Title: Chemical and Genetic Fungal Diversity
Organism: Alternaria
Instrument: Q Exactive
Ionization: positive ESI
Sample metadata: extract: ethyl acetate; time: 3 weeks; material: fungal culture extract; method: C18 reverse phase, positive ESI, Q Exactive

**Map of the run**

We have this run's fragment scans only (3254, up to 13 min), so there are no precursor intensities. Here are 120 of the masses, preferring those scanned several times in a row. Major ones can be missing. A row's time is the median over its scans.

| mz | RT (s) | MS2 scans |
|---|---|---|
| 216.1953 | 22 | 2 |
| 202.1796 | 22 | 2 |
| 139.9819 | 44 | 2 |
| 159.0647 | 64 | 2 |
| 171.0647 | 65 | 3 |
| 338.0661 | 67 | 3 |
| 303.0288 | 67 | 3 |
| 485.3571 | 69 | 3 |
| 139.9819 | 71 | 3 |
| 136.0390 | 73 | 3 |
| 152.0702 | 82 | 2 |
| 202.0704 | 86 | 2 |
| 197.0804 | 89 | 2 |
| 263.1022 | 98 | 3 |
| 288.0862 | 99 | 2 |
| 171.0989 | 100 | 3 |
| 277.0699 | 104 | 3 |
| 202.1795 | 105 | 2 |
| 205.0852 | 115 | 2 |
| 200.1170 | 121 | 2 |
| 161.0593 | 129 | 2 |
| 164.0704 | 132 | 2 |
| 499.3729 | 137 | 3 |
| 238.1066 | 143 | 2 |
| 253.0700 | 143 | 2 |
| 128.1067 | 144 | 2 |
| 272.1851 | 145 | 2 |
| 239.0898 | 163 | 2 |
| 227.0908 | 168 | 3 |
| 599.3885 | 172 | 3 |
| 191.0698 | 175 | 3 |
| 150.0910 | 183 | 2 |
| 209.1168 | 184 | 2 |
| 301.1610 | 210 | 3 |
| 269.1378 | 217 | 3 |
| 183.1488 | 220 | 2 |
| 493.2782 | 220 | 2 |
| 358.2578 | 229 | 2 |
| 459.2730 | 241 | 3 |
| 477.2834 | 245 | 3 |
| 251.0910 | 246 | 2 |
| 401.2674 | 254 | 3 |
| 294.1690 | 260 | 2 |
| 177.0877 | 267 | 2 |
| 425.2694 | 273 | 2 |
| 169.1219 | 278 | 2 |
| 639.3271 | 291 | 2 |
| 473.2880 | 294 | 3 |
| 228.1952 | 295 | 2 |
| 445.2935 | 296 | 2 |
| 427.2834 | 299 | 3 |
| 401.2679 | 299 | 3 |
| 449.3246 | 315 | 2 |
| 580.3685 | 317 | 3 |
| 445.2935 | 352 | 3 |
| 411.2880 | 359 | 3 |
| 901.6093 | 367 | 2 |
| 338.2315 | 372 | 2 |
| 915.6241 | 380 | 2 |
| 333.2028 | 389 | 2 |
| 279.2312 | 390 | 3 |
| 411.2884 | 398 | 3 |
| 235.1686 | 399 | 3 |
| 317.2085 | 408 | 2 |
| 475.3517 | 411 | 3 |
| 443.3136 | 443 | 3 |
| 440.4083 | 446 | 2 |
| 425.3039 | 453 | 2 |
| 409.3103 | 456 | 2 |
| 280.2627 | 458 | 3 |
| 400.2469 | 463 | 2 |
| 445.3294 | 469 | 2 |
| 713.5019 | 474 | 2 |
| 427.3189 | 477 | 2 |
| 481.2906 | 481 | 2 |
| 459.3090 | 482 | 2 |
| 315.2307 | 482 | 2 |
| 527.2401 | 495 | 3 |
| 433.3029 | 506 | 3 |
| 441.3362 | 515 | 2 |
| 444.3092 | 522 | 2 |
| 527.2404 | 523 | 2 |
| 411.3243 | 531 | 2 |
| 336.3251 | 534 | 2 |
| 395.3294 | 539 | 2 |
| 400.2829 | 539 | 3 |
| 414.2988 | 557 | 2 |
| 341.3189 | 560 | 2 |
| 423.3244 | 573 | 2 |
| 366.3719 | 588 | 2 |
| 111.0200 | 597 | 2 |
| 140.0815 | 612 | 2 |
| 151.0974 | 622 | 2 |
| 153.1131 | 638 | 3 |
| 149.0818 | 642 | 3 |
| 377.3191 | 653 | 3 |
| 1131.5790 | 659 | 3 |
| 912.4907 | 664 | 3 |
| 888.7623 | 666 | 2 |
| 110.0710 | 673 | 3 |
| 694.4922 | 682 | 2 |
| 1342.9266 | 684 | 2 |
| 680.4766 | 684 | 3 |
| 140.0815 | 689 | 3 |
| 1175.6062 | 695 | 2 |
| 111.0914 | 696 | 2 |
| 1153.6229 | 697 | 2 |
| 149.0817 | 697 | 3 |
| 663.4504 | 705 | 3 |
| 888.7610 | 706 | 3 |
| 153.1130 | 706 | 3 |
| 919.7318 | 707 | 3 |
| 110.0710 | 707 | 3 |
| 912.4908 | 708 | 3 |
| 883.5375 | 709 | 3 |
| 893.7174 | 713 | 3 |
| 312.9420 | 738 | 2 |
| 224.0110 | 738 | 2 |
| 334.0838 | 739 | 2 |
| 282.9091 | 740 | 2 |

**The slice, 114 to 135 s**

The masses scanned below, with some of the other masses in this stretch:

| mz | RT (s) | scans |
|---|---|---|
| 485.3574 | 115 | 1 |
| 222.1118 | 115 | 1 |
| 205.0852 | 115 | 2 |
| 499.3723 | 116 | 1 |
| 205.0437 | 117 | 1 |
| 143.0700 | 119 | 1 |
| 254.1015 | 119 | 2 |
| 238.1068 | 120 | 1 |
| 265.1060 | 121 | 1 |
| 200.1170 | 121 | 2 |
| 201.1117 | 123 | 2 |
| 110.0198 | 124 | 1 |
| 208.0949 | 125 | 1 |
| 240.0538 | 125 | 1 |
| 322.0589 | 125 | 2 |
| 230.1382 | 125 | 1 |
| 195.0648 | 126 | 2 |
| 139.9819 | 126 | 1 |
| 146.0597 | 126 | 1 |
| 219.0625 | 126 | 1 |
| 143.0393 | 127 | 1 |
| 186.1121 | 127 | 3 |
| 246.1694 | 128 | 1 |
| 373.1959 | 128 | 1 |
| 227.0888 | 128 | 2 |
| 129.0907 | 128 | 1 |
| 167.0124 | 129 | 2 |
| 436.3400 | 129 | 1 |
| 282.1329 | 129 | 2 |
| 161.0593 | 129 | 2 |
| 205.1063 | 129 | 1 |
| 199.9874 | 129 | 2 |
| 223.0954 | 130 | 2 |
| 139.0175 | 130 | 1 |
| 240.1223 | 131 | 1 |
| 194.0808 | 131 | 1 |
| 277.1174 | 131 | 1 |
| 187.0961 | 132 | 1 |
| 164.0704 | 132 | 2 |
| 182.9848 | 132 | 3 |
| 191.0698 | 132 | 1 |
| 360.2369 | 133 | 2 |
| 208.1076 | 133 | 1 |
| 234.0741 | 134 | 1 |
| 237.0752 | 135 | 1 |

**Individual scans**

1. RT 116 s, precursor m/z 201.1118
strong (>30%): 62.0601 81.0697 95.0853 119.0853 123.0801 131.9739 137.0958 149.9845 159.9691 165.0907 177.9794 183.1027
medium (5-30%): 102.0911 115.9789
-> Mass differences fit 2 H2O to 165.0907, CH2O2 + H2O to 137.0958. Small ions: 137.0958 C9H13O+, 123.0801 C8H11O+, 95.0853 C7H11+, 81.0697 C6H9+, 62.0601 C2H8NO+.

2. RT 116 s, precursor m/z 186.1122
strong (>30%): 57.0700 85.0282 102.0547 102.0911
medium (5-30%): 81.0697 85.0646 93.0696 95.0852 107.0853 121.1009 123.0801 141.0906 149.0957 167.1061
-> Ion C9H16NO3+, likely [M+H]+ of C9H15NO3; structure open. Confidence 0.82.
Chance of each structure for C9H15NO3 [M+H]+: 7% CC(=O)CC(=O)NC(=O)CC(C)C (in silico); 6% 2-methyl-N-(3-oxobutanoyl)butanamide, CCC(C)C(=O)NC(=O)CC(C)=O; 4% N-(3-oxobutanoyl)pentanamide, CCCCC(=O)NC(=O)CC(C)=O; 83% something else
Assigned peaks: 57.0700: C4H9+; 81.0697: C6H9+; 85.0282: C4H5O2+; 85.0646: C5H9O+; 93.0696: C7H9+; 95.0852: C7H11+; 102.0547: C4H8NO2+; 102.0911: C5H12NO+; 107.0853: C8H11+; 123.0801: C8H11O+; 141.0906: C8H13O2+

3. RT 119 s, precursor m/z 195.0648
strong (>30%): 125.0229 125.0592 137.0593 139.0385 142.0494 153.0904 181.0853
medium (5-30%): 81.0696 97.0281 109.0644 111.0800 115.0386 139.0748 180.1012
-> Ion C10H11O4+, likely [M+H]+ of C10H10O4; structure open. Confidence 0.80.
Assigned peaks: 81.0696: C6H9+; 97.0281: C5H5O2+; 109.0644: C7H9O+; 111.0800: C7H11O+; 115.0386: C5H7O3+; 125.0229: C6H5O3+; 125.0592: C7H9O2+; 137.0593: C8H9O2+; 139.0385: C7H7O3+; 139.0748: C8H11O2+

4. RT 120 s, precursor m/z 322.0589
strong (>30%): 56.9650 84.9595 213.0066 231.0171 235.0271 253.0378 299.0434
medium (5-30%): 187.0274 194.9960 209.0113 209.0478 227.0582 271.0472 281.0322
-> Probably not a sample metabolite as such: calcium adduct ion, CaC13H16NO6+. Confidence 0.72.

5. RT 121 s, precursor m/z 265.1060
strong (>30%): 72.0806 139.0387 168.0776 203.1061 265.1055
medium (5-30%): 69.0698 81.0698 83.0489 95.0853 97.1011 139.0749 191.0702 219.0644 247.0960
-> Ion C14H17O5+, likely [M+H]+ of C14H16O5; structure open. Confidence 0.85.
Chance of each structure for C14H16O5 [M+H]+: 38% COc1cc(C(C)C2OC(=O)C=C2C)oc(=O)c1C; 3% CCc1c(O)cc(C(C)C2OC(=O)C=C2C)oc1=O (in silico); 59% something else
Assigned peaks: 69.0698: C5H9+; 81.0698: C6H9+; 83.0489: C5H7O+; 95.0853: C7H11+; 97.1011: C7H13+; 139.0387: C7H7O3+; 139.0749: C8H11O2+; 168.0776: C9H12O3+•; 191.0702: C11H11O3+; 203.1061: C13H15O2+; 219.0644: C12H11O4+; 247.0960: C14H15O4+; 265.1055: C14H17O5+ (precursor)

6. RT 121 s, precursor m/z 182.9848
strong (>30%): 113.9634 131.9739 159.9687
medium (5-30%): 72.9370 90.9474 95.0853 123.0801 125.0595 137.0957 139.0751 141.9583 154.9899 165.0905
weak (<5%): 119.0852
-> Probably not a sample metabolite as such: iron adduct ion, FeC5H7N2O2+. This scan alone may not settle the call. Confidence 0.92.

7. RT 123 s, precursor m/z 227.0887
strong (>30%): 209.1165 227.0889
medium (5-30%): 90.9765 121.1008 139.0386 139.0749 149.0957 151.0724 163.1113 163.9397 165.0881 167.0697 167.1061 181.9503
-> Tentative composition C9H16NaO5+. This spectrum alone may not be enough to confirm it.

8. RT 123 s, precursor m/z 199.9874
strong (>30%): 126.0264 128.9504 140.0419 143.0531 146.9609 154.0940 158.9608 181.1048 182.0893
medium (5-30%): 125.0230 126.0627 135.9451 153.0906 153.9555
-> Probably not a sample metabolite as such: iron adduct ion, FeC5H8N2O3+. This scan alone may not settle the call. Confidence 0.93.

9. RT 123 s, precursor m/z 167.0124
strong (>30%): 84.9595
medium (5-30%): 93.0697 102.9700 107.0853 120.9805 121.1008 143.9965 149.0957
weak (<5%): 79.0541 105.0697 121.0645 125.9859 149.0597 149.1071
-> Likely inorganic or metal-containing ion. Confidence 0.80.

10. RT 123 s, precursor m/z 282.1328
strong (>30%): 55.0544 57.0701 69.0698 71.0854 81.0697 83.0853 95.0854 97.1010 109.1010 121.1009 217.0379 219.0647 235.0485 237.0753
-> Ion C14H20NO5+, likely [M+NH4]+ of C14H16O5; structure open. Confidence 0.79.
Chance of each structure for C14H16O5 [M+NH4]+: 12% ethyl 4,6-dimethoxy-3-methyl-1-benzofuran-2-carboxylate, CCOC(=O)c1oc2cc(OC)cc(OC)c2c1C; 8% CCOC(=O)c1c(C)oc2cc(OCC)c(O)cc12; 8% ethyl 5,6-dimethoxy-2-methyl-1-benzofuran-3-carboxylate, CCOC(=O)c1c(C)oc2cc(OC)c(OC)cc12; 72% something else
Assigned peaks: 55.0544: C4H7+; 57.0701: C4H9+; 69.0698: C5H9+; 71.0854: C5H11+; 81.0697: C6H9+; 83.0853: C6H11+; 95.0854: C7H11+; 97.1010: C7H13+; 109.1010: C8H13+; 121.1009: C9H13+; 219.0647: C12H11O4+; 237.0753: C12H13O5+

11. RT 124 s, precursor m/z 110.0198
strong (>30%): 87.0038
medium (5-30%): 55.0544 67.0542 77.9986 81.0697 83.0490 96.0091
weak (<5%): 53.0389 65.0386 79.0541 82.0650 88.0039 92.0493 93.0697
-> No confident match or formula.

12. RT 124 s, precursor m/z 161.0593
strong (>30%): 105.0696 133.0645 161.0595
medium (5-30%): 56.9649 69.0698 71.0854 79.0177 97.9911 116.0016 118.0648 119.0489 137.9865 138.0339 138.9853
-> The ion is C10H9O2+. This scan alone may not settle the call. Confidence 0.96.
Assigned peaks: 79.0177: C5H3O+; 105.0696: C8H9+; 119.0489: C8H7O+; 133.0645: C9H9O+; 161.0595: C10H9O2+ (precursor)

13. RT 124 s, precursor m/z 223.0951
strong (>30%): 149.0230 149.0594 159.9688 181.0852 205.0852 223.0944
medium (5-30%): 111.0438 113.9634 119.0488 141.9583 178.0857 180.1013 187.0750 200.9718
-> Ion C12H15O4+, likely [M+H]+ of C12H14O4; structure open. Confidence 0.82.
Assigned peaks: 111.0438: C6H7O2+; 119.0488: C8H7O+; 149.0230: C8H5O3+; 149.0594: C9H9O2+; 181.0852: C10H13O3+; 187.0750: C12H11O2+; 205.0852: C12H13O3+; 223.0944: C12H15O4+ (precursor)

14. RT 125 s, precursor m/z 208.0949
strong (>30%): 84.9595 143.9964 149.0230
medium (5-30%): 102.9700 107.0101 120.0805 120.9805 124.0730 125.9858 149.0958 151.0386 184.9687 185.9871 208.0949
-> Small ions: 149.0958 C10H13O+, 120.0805 C8H10N+.

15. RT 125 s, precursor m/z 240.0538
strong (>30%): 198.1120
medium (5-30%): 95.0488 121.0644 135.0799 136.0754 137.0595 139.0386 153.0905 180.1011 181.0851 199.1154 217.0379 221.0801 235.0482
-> Small ions: 136.0754 C8H10NO+, 135.0799 C9H11O+, 121.0644 C8H9O+, 95.0488 C6H7O+.

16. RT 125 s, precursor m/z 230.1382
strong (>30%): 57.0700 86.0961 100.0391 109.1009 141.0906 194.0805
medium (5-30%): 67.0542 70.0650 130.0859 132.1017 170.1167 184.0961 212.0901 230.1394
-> Ion C11H20NO4+, likely [M+H]+ of C11H19NO4; structure open. Confidence 0.85.
Assigned peaks: 57.0700: C4H9+; 67.0542: C5H7+; 70.0650: C4H8N+; 86.0961: C5H12N+; 100.0391: C4H6NO2+; 109.1009: C8H13+; 130.0859: C6H12NO2+; 132.1017: C6H14NO2+; 141.0906: C8H13O2+; 170.1167: C9H16NO2+; 184.0961: C9H14NO3+; 230.1394: C11H20NO4+ (precursor)

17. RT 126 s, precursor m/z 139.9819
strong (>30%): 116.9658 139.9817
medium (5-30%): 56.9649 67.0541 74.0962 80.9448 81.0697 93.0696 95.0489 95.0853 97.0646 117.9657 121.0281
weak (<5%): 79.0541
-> Unassigned.

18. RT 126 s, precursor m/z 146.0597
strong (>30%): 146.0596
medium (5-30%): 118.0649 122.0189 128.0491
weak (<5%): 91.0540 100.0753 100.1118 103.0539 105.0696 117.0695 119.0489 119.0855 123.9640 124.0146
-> Tentative composition C9H8NO+. Confidence 0.88.
Assigned peaks: 91.0540: C7H7+; 103.0539: C8H7+; 118.0649: C8H8N+; 119.0489: C8H7O+; 128.0491: C9H6N+; 146.0596: C9H8NO+ (precursor)

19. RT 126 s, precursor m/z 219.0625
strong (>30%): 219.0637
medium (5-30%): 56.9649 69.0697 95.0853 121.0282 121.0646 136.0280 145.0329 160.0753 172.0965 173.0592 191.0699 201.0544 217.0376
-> Small ions: 121.0646 C8H9O+, 95.0853 C7H11+, 69.0697 C5H9+.

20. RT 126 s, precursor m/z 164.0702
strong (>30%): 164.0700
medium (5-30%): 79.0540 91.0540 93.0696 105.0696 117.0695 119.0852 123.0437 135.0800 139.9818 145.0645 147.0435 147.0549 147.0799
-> Tentative composition C9H10NO2+. Confidence 0.78.
Assigned peaks: 79.0540: C6H7+; 91.0540: C7H7+; 93.0696: C7H9+; 105.0696: C8H9+; 123.0437: C7H7O2+; 147.0435: C9H7O2+; 164.0700: C9H10NO2+ (precursor)

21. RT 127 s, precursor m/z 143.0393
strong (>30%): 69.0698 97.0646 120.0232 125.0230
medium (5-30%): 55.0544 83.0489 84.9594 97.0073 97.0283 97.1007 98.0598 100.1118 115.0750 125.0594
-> Small ions: 98.0598 C5H8NO+, 97.0646 C6H9O+, 83.0489 C5H7O+, 69.0698 C5H9+.

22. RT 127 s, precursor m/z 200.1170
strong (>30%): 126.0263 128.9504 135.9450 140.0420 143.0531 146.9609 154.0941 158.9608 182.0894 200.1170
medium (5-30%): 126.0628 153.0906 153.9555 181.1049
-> Not annotated.

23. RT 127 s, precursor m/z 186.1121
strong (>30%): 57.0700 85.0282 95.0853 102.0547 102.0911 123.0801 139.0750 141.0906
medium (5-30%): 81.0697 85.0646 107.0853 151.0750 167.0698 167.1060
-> Ion C9H16NO3+, likely [M+H]+ of C9H15NO3; structure open. Confidence 0.79.
Chance of each structure for C9H15NO3 [M+H]+: 7% CC(=O)CC(=O)NC(=O)CC(C)C (in silico); 6% 2-methyl-N-(3-oxobutanoyl)butanamide, CCC(C)C(=O)NC(=O)CC(C)=O; 4% N-(3-oxobutanoyl)pentanamide, CCCCC(=O)NC(=O)CC(C)=O; 83% something else
Assigned peaks: 57.0700: C4H9+; 81.0697: C6H9+; 85.0282: C4H5O2+; 85.0646: C5H9O+; 95.0853: C7H11+; 102.0547: C4H8NO2+; 102.0911: C5H12NO+; 107.0853: C8H11+; 123.0801: C8H11O+; 139.0750: C8H11O2+; 141.0906: C8H13O2+; 151.0750: C9H11O2+

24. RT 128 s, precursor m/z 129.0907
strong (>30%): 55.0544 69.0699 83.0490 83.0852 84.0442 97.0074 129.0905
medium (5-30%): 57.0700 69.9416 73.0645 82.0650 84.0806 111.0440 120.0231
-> Mass differences fit CH2O2 to 83.0852, C2H6O to 83.0490, C2H4O2 to 69.0699. Small ions: 84.0806 C5H10N+, 84.0442 C4H6NO+, 83.0852 C6H11+, 83.0490 C5H7O+, 82.0650 C5H8N+, 73.0645 C4H9O+, 69.0699 C5H9+, 57.0700 C4H9+, 55.0544 C4H7+.

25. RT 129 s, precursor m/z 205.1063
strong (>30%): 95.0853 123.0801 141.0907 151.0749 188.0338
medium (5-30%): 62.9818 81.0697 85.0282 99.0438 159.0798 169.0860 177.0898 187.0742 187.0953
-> Ion C9H17O5+, likely [M+H]+ of C9H16O5; structure open. Confidence 0.90.
Assigned peaks: 81.0697: C6H9+; 85.0282: C4H5O2+; 95.0853: C7H11+; 99.0438: C5H7O2+; 123.0801: C8H11O+; 141.0907: C8H13O2+; 151.0749: C9H11O2+; 169.0860: C9H13O3+; 187.0953: C9H15O4+

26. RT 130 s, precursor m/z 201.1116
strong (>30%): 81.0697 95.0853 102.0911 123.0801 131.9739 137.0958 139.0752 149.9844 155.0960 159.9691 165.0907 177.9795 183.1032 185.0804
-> Mass differences fit 2 H2O to 165.0907, CH2O2 + H2O to 137.0958. Small ions: 139.0752 C8H11O2+, 137.0958 C9H13O+, 123.0801 C8H11O+, 95.0853 C7H11+, 81.0697 C6H9+.

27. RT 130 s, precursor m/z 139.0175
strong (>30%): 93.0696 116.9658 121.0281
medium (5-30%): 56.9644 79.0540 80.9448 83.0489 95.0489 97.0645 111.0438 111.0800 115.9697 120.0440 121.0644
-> Unassigned.

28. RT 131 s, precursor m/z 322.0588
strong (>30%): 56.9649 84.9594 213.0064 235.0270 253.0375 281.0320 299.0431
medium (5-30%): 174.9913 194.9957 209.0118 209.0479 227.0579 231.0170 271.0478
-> Probably not a sample metabolite as such: calcium adduct ion, CaC13H16NO6+. Confidence 0.72.

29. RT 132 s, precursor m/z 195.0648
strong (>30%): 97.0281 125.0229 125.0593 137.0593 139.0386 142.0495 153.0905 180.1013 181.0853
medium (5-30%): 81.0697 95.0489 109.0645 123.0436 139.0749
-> Ion C10H11O4+, likely [M+H]+ of C10H10O4; structure open. Confidence 0.80.
Assigned peaks: 81.0697: C6H9+; 95.0489: C6H7O+; 97.0281: C5H5O2+; 109.0645: C7H9O+; 123.0436: C7H7O2+; 125.0229: C6H5O3+; 125.0593: C7H9O2+; 137.0593: C8H9O2+; 139.0386: C7H7O3+; 139.0749: C8H11O2+

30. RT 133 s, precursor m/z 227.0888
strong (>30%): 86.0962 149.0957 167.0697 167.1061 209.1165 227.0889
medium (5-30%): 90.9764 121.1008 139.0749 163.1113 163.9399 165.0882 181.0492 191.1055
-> Elutes with scan 25, and together they fit one molecule, C9H16O5, as [M+H]+ there and [M+Na]+ here. From this scan alone: No confident match or formula.

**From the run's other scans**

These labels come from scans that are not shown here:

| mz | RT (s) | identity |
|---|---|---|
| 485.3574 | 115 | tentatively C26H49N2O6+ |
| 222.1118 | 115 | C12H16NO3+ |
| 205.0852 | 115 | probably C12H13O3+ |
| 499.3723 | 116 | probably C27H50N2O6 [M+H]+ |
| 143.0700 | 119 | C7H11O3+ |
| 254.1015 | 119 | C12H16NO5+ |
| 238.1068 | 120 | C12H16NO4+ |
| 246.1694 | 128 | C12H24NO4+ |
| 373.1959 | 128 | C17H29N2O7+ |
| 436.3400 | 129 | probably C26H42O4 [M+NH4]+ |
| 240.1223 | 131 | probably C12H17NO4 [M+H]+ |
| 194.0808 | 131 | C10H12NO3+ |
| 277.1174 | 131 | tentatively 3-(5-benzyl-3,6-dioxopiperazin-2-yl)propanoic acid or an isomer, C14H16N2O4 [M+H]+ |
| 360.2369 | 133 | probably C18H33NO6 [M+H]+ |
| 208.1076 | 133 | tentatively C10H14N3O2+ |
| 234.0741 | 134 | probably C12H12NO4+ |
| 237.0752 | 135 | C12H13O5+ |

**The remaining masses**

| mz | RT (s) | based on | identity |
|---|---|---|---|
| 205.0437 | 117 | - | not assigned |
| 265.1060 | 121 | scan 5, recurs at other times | probably C14H16O5 [M+H]+ (perhaps background, or a peak's tail) |
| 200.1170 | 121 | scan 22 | not assigned |
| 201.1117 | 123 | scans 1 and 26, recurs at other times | not assigned (perhaps background, or a peak's tail) |
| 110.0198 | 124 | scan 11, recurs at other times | not assigned (perhaps background, or a peak's tail) |
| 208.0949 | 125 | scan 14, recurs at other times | not assigned (perhaps background, or a peak's tail) |
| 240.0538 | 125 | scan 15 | not assigned |
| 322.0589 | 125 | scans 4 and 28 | probably a calcium adduct ion |
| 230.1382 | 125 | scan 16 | probably C11H19NO4 [M+H]+ |
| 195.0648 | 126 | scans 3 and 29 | probably C10H10O4 [M+H]+ |
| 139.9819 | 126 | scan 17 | not assigned |
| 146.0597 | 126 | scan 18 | tentatively C9H8NO+ |
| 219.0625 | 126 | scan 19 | not assigned |
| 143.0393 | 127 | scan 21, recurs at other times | not assigned (perhaps background, or a peak's tail) |
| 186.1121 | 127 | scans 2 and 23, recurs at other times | probably C9H15NO3 [M+H]+ (perhaps background, or a peak's tail) |
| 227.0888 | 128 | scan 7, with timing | probably [M+Na]+ of the molecule that gives 205.1063 (C9H16O5) |
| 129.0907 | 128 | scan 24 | not assigned |
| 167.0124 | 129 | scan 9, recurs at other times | probably an inorganic or metal-containing ion (perhaps background, or a peak's tail) |
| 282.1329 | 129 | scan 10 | probably C14H16O5 [M+NH4]+ |
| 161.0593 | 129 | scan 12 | probably C10H9O2+ |
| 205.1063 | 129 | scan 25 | probably C9H16O5 [M+H]+ |
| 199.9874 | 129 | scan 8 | probably an iron adduct ion |
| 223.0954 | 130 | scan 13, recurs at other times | probably C12H14O4 [M+H]+ (perhaps background, or a peak's tail) |
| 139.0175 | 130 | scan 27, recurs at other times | not assigned (perhaps background, or a peak's tail) |
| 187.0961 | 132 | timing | probably [M+H-H2O]+ of the molecule that gives 205.1063 (C9H16O5) |
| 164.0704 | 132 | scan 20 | tentatively C9H10NO2+ |
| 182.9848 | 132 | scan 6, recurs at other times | probably an iron adduct ion (perhaps background, or a peak's tail) |
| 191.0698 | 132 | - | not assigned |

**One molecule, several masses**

- At 129 s, 3 masses probably come from one molecule, C9H16O5: 205.1063 [M+H]+, 227.0888 [M+Na]+ and 187.0961 [M+H-H2O]+.